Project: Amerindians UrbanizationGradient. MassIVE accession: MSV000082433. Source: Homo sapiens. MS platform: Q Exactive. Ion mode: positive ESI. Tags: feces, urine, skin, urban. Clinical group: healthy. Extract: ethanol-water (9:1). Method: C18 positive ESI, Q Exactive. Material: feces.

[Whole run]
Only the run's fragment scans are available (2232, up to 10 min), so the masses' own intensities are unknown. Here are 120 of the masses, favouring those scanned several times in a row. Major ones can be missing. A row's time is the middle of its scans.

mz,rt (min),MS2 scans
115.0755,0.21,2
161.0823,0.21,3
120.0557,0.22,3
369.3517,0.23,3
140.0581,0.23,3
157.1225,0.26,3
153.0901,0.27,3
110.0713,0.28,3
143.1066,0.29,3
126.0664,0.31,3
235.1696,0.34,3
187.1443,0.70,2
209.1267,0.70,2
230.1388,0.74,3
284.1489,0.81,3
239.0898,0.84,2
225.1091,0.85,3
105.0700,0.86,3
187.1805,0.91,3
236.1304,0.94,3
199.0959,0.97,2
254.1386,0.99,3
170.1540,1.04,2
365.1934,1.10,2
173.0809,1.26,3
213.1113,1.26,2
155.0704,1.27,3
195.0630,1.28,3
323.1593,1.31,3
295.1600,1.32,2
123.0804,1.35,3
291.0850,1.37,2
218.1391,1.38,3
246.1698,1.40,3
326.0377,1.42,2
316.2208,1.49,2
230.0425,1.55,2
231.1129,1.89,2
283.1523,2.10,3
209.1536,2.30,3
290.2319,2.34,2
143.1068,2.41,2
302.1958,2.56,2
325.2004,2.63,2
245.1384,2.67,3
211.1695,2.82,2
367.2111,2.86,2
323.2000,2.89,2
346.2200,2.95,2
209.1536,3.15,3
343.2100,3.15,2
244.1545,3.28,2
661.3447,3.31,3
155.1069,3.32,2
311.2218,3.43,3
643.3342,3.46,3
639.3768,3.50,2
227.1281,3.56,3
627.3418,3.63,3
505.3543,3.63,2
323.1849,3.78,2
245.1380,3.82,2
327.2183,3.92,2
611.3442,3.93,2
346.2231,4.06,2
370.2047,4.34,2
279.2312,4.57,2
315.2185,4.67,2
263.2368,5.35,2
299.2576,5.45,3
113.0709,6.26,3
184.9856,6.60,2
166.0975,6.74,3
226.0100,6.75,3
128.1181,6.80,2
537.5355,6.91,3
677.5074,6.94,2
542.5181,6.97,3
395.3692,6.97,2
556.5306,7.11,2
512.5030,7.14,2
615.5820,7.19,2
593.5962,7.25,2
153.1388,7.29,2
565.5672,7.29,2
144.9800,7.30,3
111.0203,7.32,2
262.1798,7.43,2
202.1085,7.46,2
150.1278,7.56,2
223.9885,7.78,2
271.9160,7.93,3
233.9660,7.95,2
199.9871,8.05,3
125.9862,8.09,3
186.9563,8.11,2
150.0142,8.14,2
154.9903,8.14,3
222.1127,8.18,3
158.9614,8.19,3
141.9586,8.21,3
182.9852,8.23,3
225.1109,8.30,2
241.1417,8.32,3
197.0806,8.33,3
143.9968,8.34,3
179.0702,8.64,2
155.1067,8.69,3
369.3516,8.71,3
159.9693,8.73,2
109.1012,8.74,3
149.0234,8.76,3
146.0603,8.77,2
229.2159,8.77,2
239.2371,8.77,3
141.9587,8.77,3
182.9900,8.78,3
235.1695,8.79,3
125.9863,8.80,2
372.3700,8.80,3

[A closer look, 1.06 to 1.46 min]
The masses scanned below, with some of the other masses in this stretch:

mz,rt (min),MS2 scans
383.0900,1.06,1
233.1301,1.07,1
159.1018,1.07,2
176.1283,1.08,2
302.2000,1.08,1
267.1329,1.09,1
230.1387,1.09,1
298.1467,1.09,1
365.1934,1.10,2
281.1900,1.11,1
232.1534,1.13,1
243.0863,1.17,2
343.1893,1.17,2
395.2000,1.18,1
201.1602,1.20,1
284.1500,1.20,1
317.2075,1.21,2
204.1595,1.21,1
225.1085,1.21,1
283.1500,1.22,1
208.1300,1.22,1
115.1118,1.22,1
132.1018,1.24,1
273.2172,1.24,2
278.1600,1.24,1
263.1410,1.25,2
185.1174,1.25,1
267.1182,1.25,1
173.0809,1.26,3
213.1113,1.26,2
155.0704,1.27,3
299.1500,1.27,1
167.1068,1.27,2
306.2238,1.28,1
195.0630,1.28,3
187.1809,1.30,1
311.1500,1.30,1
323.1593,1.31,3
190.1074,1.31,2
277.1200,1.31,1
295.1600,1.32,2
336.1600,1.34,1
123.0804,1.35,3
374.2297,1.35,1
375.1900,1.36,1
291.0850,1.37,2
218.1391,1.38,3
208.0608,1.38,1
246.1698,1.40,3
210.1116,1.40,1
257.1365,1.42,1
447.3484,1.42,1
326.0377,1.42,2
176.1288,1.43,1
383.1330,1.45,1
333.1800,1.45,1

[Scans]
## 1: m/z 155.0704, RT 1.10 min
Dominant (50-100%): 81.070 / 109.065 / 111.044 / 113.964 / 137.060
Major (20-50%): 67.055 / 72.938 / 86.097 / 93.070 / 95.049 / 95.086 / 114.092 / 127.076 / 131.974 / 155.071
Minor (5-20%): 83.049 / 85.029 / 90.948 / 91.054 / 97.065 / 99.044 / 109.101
Mass differences fit H2O to 137.060, CH2O2 to 109.065, C2H4O2 to 95.049, C2H2O3 to 81.070. Fragments with one fitting formula: 95.086 C7H11+, 93.070 C7H9+, 91.054 C7H7+, 85.029 C4H5O2+, 81.070 C6H9+, 67.055 C5H7+. No formula scored well. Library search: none.

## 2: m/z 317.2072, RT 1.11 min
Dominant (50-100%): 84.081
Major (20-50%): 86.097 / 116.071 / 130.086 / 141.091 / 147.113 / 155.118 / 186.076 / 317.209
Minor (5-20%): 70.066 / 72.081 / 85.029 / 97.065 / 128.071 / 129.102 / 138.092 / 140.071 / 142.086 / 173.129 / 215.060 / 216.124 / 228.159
Best ion formula, uncertain: C15H29N2O5+.
Fragment ions:
- 317.209 C15H29N2O5+ (precursor)
- 228.159 C12H22NO3+ (loss of C3H7NO2)
- 216.124 C10H18NO4+ (loss of C5H11NO)
- 186.076 C8H12NO4+ (loss of C7H17NO)
- 173.129 C8H17N2O2+ (loss of C7H12O3)
- 155.118 C8H15N2O+ (loss of C7H14O4)
- 147.113 C6H15N2O2+ (loss of C9H14O3)
- 142.086 C7H12NO2+ (loss of C8H17NO3)
- 141.091 C8H13O2+ (loss of C7H16N2O3)
- 140.071 C7H10NO2+ (loss of C8H19NO3)
- 138.092 C8H12NO+ (loss of C7H17NO4)
- 130.086 C6H12NO2+ (loss of C9H17NO3)
- 129.102 C6H13N2O+ (loss of C9H16O4)
- 128.071 C6H10NO2+ (loss of C9H19NO3)
- 116.071 C5H10NO2+
- 97.065 C6H9O+
- 86.097 C5H12N+
- 85.029 C4H5O2+
- 84.081 C5H10N+
- 72.081 C4H10N+
- 70.066 C4H8N+
Candidates for C15H28N2O5 [M+H]+, with the chance of each:
- 9-[[(1S)-5-amino-1-carboxypentyl]amino]-9-oxononanoic acid, NCCCCC(NC(=O)CCCCCCCC(=O)O)C(=O)O (in silico), p=0.09
- 9-[[(5S)-5-amino-5-carboxypentyl]amino]-9-oxononanoic acid, NC(CCCCNC(=O)CCCCCCCC(=O)O)C(=O)O, p=0.04
- other, p=0.87

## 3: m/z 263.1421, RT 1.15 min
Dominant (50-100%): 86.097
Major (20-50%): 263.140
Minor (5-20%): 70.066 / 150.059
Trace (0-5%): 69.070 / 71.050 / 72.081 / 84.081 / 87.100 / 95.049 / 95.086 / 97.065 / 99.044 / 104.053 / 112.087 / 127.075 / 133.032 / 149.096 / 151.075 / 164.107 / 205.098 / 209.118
[M+H]+ of C11H22N2O3S; a weak lead is Leu-met, CSCCC(NC(=O)C(N)CC(C)C)C(=O)O or something close to it. Class: Carboxylic acids and derivatives.
Fragment ions:
- 263.140 C11H23N2O3S+ (precursor)
- 150.059 C5H12NO2S+ (loss of C6H11NO)
- 127.075 C7H11O2+ (loss of C4H12N2OS)
- 86.097 C5H12N+ (loss of C6H11NO3S)
- 84.081 C5H10N+ (loss of C6H13NO3S)
- 72.081 C4H10N+ (loss of C7H13NO3S)
- 70.066 C4H8N+ (loss of C7H15NO3S)
- 69.070 C5H9+ (loss of C6H14N2O3S)

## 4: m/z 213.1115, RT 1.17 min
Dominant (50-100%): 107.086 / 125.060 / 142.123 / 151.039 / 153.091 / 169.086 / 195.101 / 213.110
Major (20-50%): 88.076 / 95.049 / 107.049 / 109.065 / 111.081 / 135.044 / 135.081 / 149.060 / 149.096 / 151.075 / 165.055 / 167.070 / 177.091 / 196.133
Mass differences fit H2O to 195.101, C2H6O to 167.070, C2H4O2 to 153.091, CH2O2 + H2O to 149.096. Fragments with one fitting formula: 107.086 C8H11+, 88.076 C4H10NO+. No formula scored well. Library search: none.

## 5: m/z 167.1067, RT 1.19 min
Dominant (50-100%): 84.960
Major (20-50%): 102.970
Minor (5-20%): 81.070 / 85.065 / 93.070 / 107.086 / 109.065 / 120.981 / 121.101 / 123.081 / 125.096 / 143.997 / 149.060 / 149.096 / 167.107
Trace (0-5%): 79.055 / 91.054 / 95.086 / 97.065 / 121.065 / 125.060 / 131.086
C10H15O2+; most likely C10H14O2 as [M+H]+. No structure assigned. Some main peaks are unassigned, so the spectrum may be mixed.

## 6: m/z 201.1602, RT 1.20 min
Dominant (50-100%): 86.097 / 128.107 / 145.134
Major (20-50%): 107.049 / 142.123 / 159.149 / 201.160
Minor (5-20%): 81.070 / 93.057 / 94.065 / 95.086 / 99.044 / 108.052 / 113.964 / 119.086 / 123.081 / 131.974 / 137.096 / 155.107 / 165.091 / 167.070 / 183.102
C10H21N2O2+; most likely C10H20N2O2 as [M+H]+. No structure assigned. Class: Carboxylic acids and derivatives.
Fragment ions:
- 201.160 C10H21N2O2+ (precursor)
- 159.149 C8H19N2O+ (loss of C2H2O)
- 155.107 C9H15O2+ (loss of CH6N2)
- 145.134 C7H17N2O+ (loss of C3H4O)
- 142.123 C8H16NO+ (loss of C2H5NO)
- 137.096 C9H13O+
- 128.107 C7H14NO+ (loss of C3H7NO)
- 123.081 C8H11O+
- 119.086 C9H11+
- 107.049 C7H7O+
- 99.044 C5H7O2+ (loss of C5H14N2)
- 95.086 C7H11+ (loss of C3H10N2O2)
- 94.065 C6H8N+
- 93.057 C6H7N+•
- 86.097 C5H12N+ (loss of C5H9NO2)
- 81.070 C6H9+ (loss of C4H12N2O2)
Candidates for C10H20N2O2 [M+H]+, with the chance of each:
- CCC(=O)NCCCCCNC(C)=O (in silico), p=0.20
- other, p=0.80

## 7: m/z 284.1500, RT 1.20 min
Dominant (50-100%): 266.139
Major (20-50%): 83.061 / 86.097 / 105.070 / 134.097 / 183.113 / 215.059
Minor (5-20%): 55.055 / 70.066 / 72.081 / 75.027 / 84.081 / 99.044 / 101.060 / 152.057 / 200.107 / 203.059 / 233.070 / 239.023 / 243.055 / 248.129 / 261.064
Best ion formula, uncertain: C14H22NO5+.
Fragment ions:
- 266.139 C14H20NO4+ (loss of H2O)
- 248.129 C14H18NO3+ (loss of 2 H2O)
- 200.107 C13H14NO+
- 134.097 C9H12N+ (loss of C5H10O5)
- 105.070 C8H9+ (loss of C6H13NO5)
- 101.060 C5H9O2+ (loss of C9H13NO3)
- 99.044 C5H7O2+ (loss of C9H15NO3)
- 86.097 C5H12N+ (loss of C9H10O5)
- 84.081 C5H10N+
- 72.081 C4H10N+
- 70.066 C4H8N+
- 55.055 C4H7+
Candidates for C14H21NO5 [M+H]+, with the chance of each:
- 3,4,5,6-tetrahydroxy-2-(2-phenylethylamino)hexanal, O=CC(NCCc1ccccc1)C(O)C(O)C(O)CO, p=0.15
- other, p=0.85

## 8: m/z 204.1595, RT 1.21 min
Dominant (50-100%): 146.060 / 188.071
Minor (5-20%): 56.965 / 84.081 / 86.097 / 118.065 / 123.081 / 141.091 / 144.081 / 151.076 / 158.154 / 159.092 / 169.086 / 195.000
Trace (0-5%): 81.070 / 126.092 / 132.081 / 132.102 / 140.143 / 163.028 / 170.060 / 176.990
Composition C10H22NO3+; not identified further. This scan alone may not settle the call. Some main peaks are unassigned, so the spectrum may be mixed.

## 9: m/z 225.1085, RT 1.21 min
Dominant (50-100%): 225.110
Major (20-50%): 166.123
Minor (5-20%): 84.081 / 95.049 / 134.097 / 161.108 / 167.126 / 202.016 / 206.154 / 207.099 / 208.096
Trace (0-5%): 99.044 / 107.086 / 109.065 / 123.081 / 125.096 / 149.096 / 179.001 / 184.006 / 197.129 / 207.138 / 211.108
Mass differences fit H2O to 207.099. No formula scored well. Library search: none.

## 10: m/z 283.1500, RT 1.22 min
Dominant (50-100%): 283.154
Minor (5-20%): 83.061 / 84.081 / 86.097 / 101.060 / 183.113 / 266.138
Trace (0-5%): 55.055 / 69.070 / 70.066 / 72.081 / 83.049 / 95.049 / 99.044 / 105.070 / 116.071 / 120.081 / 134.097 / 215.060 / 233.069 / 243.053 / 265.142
Tentative formulas, best first: C10H23N2O7+, score 0.72. Top candidate: [M+H]+ of C10H22N2O7. If C10H23N2O7+: assigned product ions: 183.113 C9H15N2O2+, 134.097 C9H12N+, 120.081 C8H10N+, 116.071 C5H10NO2+, 105.070 C8H9+, 101.060 C5H9O2+, 99.044 C5H7O2+, 95.049 C6H7O+, 86.097 C5H12N+, 84.081 C5H10N+, 83.061 C4H7N2+, 83.049 C5H7O+, 72.081 C4H10N+, 70.066 C4H8N+, 69.070 C5H9+, 55.055 C4H7+. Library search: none.

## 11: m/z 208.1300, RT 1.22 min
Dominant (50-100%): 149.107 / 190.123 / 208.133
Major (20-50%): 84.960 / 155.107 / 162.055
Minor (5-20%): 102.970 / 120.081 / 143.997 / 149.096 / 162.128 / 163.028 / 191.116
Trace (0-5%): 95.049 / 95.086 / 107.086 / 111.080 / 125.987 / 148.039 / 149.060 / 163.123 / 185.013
Fragments with one fitting formula: 149.107 C9H13N2+. No formula scored well. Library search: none.

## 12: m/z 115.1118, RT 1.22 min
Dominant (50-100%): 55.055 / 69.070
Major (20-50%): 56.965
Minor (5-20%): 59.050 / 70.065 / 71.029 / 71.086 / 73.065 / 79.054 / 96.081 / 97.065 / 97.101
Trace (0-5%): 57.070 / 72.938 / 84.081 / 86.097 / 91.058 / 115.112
Mass differences fit C2H6O to 69.070. Fragments with one fitting formula: 97.101 C7H13+, 71.086 C5H11+, 70.065 C4H8N+, 69.070 C5H9+, 59.050 C3H7O+, 55.055 C4H7+. No formula scored well. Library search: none.

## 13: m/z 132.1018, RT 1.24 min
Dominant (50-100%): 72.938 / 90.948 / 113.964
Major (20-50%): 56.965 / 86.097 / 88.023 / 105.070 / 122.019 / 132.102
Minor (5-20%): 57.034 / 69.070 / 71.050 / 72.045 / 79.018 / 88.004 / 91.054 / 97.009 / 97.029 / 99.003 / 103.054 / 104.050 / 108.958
C6H14NO2+; most likely C6H13NO2 as [M+H]+. No structure assigned. Some main peaks are unassigned, so the spectrum may be mixed.

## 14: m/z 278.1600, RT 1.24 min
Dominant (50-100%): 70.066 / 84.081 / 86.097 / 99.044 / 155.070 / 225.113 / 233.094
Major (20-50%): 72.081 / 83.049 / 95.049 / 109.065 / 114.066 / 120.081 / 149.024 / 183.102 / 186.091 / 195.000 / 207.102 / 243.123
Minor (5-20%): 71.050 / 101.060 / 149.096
Best ion formula, uncertain: C12H24NO6+. This scan alone may not settle the call.
Fragment ions:
- 243.123 C12H19O5+ (loss of H2O + NH3)
- 225.113 C12H17O4+ (loss of 2 H2O + NH3)
- 207.102 C12H15O3+
- 183.102 C10H15O3+
- 149.096 C10H13O+
- 149.024 C8H5O3+
- 120.081 C8H10N+
- 109.065 C7H9O+
- 101.060 C5H9O2+ (loss of C7H15NO4)
- 99.044 C5H7O2+ (loss of C7H17NO4)
- 95.049 C6H7O+
- 86.097 C5H12N+ (loss of C7H12O6)
- 84.081 C5H10N+ (loss of C7H14O6)
- 83.049 C5H7O+ (loss of C7H17NO5)
- 72.081 C4H10N+
- 71.050 C4H7O+
- 70.066 C4H8N+

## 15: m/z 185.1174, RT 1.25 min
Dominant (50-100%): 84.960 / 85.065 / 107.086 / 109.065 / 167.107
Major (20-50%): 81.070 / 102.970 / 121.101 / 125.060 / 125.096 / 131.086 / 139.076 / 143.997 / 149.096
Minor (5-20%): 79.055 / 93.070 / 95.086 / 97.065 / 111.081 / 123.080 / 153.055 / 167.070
C10H17O3+; most likely C10H16O3 as [M+H]+. No structure assigned.
Fragment ions:
- 167.107 C10H15O2+ (loss of H2O)
- 149.096 C10H13O+ (loss of 2 H2O)
- 139.076 C8H11O2+ (loss of C2H6O)
- 131.086 C10H11+ (loss of 3 H2O)
- 125.096 C8H13O+ (loss of C2H4O2)
- 125.060 C7H9O2+ (loss of C3H8O)
- 123.080 C8H11O+ (loss of C2H6O2)
- 111.081 C7H11O+ (loss of C3H6O2)
- 109.065 C7H9O+ (loss of C3H8O2)
- 107.086 C8H11+ (loss of C2H6O3)
- 97.065 C6H9O+ (loss of C4H8O2)
- 95.086 C7H11+ (loss of C3H6O3)
- 93.070 C7H9+ (loss of C3H8O3)
- 85.065 C5H9O+ (loss of C5H8O2)
- 81.070 C6H9+ (loss of C4H8O3)
- 79.055 C6H7+ (loss of C4H10O3)

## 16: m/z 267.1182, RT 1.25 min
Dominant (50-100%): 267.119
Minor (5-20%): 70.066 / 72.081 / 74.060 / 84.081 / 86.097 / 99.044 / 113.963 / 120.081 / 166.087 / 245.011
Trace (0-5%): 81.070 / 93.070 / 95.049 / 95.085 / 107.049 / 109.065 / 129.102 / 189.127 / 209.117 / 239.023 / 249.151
Fragments with one fitting formula: 120.081 C8H10N+, 95.085 C7H11+, 86.097 C5H12N+, 84.081 C5H10N+, 81.070 C6H9+, 74.060 C3H8NO+, 72.081 C4H10N+, 70.066 C4H8N+. Often a marker: 120.081 (phenylalanine immonium), 86.097 (leucine or isoleucine immonium), 84.081 (lysine or pipecolate immonium); isomers are possible. No formula scored well. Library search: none.

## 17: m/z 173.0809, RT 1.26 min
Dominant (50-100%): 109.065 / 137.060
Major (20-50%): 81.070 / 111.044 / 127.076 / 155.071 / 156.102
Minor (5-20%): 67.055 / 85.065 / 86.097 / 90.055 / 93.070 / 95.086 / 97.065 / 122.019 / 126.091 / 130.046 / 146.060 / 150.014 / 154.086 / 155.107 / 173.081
Composition C8H13O4+; not identified further.
Fragment ions:
- 173.081 C8H13O4+ (precursor)
- 155.071 C8H11O3+ (loss of H2O)
- 137.060 C8H9O2+ (loss of 2 H2O)
- 127.076 C7H11O2+ (loss of CH2O2)
- 111.044 C6H7O2+ (loss of C2H6O2)
- 109.065 C7H9O+ (loss of CH2O2 + H2O)
- 97.065 C6H9O+ (loss of C2H4O3)
- 95.086 C7H11+ (loss of CH2O4)
- 93.070 C7H9+ (loss of CH4O4)
- 85.065 C5H9O+ (loss of C3H4O3)
- 81.070 C6H9+ (loss of C2H4O4)
- 67.055 C5H7+ (loss of C3H6O4)

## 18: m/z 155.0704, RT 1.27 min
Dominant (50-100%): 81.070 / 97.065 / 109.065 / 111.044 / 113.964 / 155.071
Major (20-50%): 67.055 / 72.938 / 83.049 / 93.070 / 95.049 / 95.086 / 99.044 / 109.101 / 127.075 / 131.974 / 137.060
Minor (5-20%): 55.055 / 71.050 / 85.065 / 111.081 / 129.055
Composition C8H11O3+; not identified further.
Fragment ions:
- 155.071 C8H11O3+ (precursor)
- 137.060 C8H9O2+ (loss of H2O)
- 129.055 C6H9O3+ (loss of C2H2)
- 127.075 C7H11O2+ (loss of CO)
- 111.081 C7H11O+ (loss of CO2)
- 111.044 C6H7O2+ (loss of C2H4O)
- 109.065 C7H9O+ (loss of CH2O2)
- 99.044 C5H7O2+ (loss of C3H4O)
- 97.065 C6H9O+ (loss of C2H2O2)
- 95.049 C6H7O+ (loss of C2H4O2)
- 93.070 C7H9+ (loss of CH2O3)
- 85.065 C5H9O+ (loss of C3H2O2)
- 83.049 C5H7O+ (loss of C3H4O2)
- 81.070 C6H9+ (loss of C2H2O3)
- 71.050 C4H7O+ (loss of C4H4O2)
- 67.055 C5H7+ (loss of C3H4O3)
- 55.055 C4H7+ (loss of C4H4O3)

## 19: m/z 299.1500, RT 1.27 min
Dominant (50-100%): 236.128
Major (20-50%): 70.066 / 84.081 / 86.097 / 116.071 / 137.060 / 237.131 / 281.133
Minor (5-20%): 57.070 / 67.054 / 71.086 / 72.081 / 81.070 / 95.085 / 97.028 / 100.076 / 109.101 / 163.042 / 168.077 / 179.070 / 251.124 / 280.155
Fragments with one fitting formula: 116.071 C5H10NO2+, 109.101 C8H13+, 95.085 C7H11+, 86.097 C5H12N+, 84.081 C5H10N+, 81.070 C6H9+, 72.081 C4H10N+, 71.086 C5H11+, 70.066 C4H8N+, 67.054 C5H7+, 57.070 C4H9+. Often a marker: 86.097 (leucine or isoleucine immonium), 84.081 (lysine or pipecolate immonium), 70.066 (proline immonium); isomers are possible. Tentative formulas, best first: C16H19N4O2+, score 0.24. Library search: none.

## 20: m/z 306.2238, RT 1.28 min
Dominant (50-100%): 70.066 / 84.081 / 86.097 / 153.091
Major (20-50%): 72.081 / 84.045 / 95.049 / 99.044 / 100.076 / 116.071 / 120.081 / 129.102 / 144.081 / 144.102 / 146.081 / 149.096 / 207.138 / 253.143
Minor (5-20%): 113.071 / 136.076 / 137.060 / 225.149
Fragments with one fitting formula: 144.081 C10H10N+, 120.081 C8H10N+, 86.097 C5H12N+, 84.081 C5H10N+, 84.045 C4H6NO+, 72.081 C4H10N+, 70.066 C4H8N+. Often a marker: 120.081 (phenylalanine immonium), 86.097 (leucine or isoleucine immonium), 84.081 (lysine or pipecolate immonium); isomers are possible. No formula scored well. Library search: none.

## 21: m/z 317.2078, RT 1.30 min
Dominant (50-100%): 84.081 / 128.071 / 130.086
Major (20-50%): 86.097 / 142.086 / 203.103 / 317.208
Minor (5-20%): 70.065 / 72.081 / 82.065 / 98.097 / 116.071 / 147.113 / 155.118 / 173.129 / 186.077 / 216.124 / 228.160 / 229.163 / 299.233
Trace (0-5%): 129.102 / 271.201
C15H29N2O5+; most likely C15H28N2O5 as [M+H]+. No structure assigned. Class: Carboxylic acids and derivatives.
Fragment ions:
- 317.208 C15H29N2O5+ (precursor)
- 271.201 C14H27N2O3+ (loss of CH2O2)
- 228.160 C12H22NO3+ (loss of C3H7NO2)
- 216.124 C10H18NO4+ (loss of C5H11NO)
- 203.103 C8H15N2O4+ (loss of C7H14O)
- 186.077 C8H12NO4+ (loss of C7H17NO)
- 173.129 C8H17N2O2+ (loss of C7H12O3)
- 155.118 C8H15N2O+ (loss of C7H14O4)
- 147.113 C6H15N2O2+ (loss of C9H14O3)
- 142.086 C7H12NO2+ (loss of C8H17NO3)
- 130.086 C6H12NO2+ (loss of C9H17NO3)
- 129.102 C6H13N2O+ (loss of C9H16O4)
- 128.071 C6H10NO2+ (loss of C9H19NO3)
- 116.071 C5H10NO2+
- 98.097 C6H12N+
- 86.097 C5H12N+
- 84.081 C5H10N+
- 82.065 C5H8N+
- 72.081 C4H10N+
- 70.065 C4H8N+

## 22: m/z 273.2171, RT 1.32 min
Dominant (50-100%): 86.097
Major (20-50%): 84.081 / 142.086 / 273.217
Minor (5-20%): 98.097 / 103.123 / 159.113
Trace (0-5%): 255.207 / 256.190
C14H29N2O3+; most likely C14H28N2O3 as [M+H]+. No structure assigned.
Fragment ions:
- 273.217 C14H29N2O3+ (precursor)
- 255.207 C14H27N2O2+ (loss of H2O)
- 159.113 C7H15N2O2+ (loss of C7H14O)
- 142.086 C7H12NO2+ (loss of C7H17NO)
- 103.123 C5H15N2+ (loss of C9H14O3)
- 98.097 C6H12N+ (loss of C8H17NO3)
- 86.097 C5H12N+ (loss of C9H17NO3)
- 84.081 C5H10N+ (loss of C9H19NO3)

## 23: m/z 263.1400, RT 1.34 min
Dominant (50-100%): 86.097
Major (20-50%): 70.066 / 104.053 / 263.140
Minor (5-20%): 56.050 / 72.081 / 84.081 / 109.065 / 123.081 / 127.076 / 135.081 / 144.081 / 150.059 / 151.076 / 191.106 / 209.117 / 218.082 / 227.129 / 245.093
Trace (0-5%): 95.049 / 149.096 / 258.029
[M+H]+ of C11H22N2O3S; a weak lead is Leu-met, CSCCC(NC(=O)C(N)CC(C)C)C(=O)O or something close to it. Class: Carboxylic acids and derivatives.
Fragment ions:
- 263.140 C11H23N2O3S+ (precursor)
- 151.076 C9H11O2+
- 150.059 C5H12NO2S+ (loss of C6H11NO)
- 149.096 C10H13O+
- 144.081 C10H10N+
- 135.081 C9H11O+
- 127.076 C7H11O2+ (loss of C4H12N2OS)
- 123.081 C8H11O+
- 109.065 C7H9O+
- 104.053 C4H10NS+ (loss of C7H13NO3)
- 95.049 C6H7O+
- 86.097 C5H12N+ (loss of C6H11NO3S)
- 84.081 C5H10N+ (loss of C6H13NO3S)
- 72.081 C4H10N+ (loss of C7H13NO3S)
- 70.066 C4H8N+ (loss of C7H15NO3S)
- 56.050 C3H6N+

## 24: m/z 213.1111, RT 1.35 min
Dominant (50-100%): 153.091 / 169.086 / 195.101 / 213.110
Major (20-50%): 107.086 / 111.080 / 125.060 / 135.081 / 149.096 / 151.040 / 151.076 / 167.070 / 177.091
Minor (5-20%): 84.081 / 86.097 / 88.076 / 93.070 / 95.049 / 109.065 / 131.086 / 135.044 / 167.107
Mass differences fit H2O to 195.101, 2 H2O to 177.091, C2H4O2 to 153.091, CH2O2 + H2O to 149.096. Fragments with one fitting formula: 107.086 C8H11+, 93.070 C7H9+, 88.076 C4H10NO+, 84.081 C5H10N+. Often a marker: 84.081 (lysine or pipecolate immonium); isomers are possible. No formula scored well. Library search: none.

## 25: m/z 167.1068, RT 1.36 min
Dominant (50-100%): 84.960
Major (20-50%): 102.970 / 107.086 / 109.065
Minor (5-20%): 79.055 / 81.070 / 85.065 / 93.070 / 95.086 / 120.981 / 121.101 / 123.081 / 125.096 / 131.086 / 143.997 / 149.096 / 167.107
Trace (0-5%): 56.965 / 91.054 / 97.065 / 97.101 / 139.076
Comes out with scan 15, and together they fit one molecule, C10H16O3, as [M+H]+ there and [M+H-H2O]+ here. So this ion is probably C10H15O2+.

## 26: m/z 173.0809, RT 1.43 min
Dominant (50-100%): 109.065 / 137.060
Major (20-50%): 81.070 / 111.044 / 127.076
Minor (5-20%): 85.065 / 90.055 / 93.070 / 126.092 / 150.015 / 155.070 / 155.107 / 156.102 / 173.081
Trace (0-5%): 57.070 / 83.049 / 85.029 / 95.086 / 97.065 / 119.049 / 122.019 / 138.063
Composition C8H13O4+; not identified further.
Fragment ions:
- 173.081 C8H13O4+ (precursor)
- 155.070 C8H11O3+ (loss of H2O)
- 137.060 C8H9O2+ (loss of 2 H2O)
- 127.076 C7H11O2+ (loss of CH2O2)
- 119.049 C8H7O+ (loss of 3 H2O)
- 111.044 C6H7O2+ (loss of C2H6O2)
- 109.065 C7H9O+ (loss of CH2O2 + H2O)
- 97.065 C6H9O+ (loss of C2H4O3)
- 93.070 C7H9+ (loss of CH4O4)
- 85.065 C5H9O+ (loss of C3H4O3)
- 85.029 C4H5O2+ (loss of C4H8O2)
- 83.049 C5H7O+ (loss of C3H6O3)
- 81.070 C6H9+ (loss of C2H4O4)
- 57.070 C4H9+ (loss of C4H4O4)

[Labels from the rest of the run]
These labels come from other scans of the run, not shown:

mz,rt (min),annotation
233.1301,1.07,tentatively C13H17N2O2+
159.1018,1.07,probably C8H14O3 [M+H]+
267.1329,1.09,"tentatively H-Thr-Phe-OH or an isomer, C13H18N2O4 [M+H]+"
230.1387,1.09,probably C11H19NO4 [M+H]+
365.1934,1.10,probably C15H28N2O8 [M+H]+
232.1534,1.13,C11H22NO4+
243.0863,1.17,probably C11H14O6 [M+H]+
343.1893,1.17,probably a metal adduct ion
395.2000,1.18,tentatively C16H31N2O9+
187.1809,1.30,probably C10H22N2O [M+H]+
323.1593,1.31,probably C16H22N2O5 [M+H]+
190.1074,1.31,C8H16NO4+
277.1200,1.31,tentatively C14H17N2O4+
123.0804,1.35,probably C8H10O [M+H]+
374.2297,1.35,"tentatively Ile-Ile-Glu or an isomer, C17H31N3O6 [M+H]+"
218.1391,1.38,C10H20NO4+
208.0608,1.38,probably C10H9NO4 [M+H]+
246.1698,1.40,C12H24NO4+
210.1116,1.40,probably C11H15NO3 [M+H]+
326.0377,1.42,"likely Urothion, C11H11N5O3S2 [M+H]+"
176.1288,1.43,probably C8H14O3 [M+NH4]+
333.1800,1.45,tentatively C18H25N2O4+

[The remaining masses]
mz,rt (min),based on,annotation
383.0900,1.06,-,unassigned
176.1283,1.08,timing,probably [M+NH4]+ of the molecule that gives 159.1018 (C8H14O3)
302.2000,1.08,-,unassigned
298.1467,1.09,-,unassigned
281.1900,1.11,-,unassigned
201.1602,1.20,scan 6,probably C10H20N2O2 [M+H]+
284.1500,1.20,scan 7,tentatively C14H22NO5+
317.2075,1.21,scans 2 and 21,probably C15H28N2O5 [M+H]+
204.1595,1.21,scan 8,probably C10H22NO3+ (the spectrum may be mixed)
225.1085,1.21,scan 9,unassigned
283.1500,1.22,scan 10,unassigned
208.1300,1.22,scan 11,unassigned
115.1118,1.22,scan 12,unassigned
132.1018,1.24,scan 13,probably C6H13NO2 [M+H]+ (the spectrum may be mixed)
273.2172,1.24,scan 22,probably C14H28N2O3 [M+H]+
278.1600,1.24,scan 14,tentatively C12H24NO6+
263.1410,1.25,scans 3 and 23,"tentatively Leu-met or an isomer, C11H22N2O3S [M+H]+"
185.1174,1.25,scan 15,probably C10H16O3 [M+H]+
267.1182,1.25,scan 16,unassigned
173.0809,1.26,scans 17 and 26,C8H13O4+
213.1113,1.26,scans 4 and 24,unassigned
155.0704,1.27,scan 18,C8H11O3+
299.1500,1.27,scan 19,unassigned
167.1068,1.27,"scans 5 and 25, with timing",probably [M+H-H2O]+ of the molecule that gives 185.1174 (C10H16O3)
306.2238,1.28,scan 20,unassigned
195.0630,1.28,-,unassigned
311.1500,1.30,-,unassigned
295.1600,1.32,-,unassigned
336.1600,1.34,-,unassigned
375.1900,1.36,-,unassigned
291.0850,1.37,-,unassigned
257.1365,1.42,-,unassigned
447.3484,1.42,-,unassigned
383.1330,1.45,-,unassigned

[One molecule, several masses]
- At 1.07 min, 2 masses probably come from one molecule, C8H14O3: 159.1018 [M+H]+ and 176.1283 [M+NH4]+.
- At 1.25 min, 2 masses probably come from one molecule, C10H16O3: 185.1174 [M+H]+ and 167.1068 [M+H-H2O]+.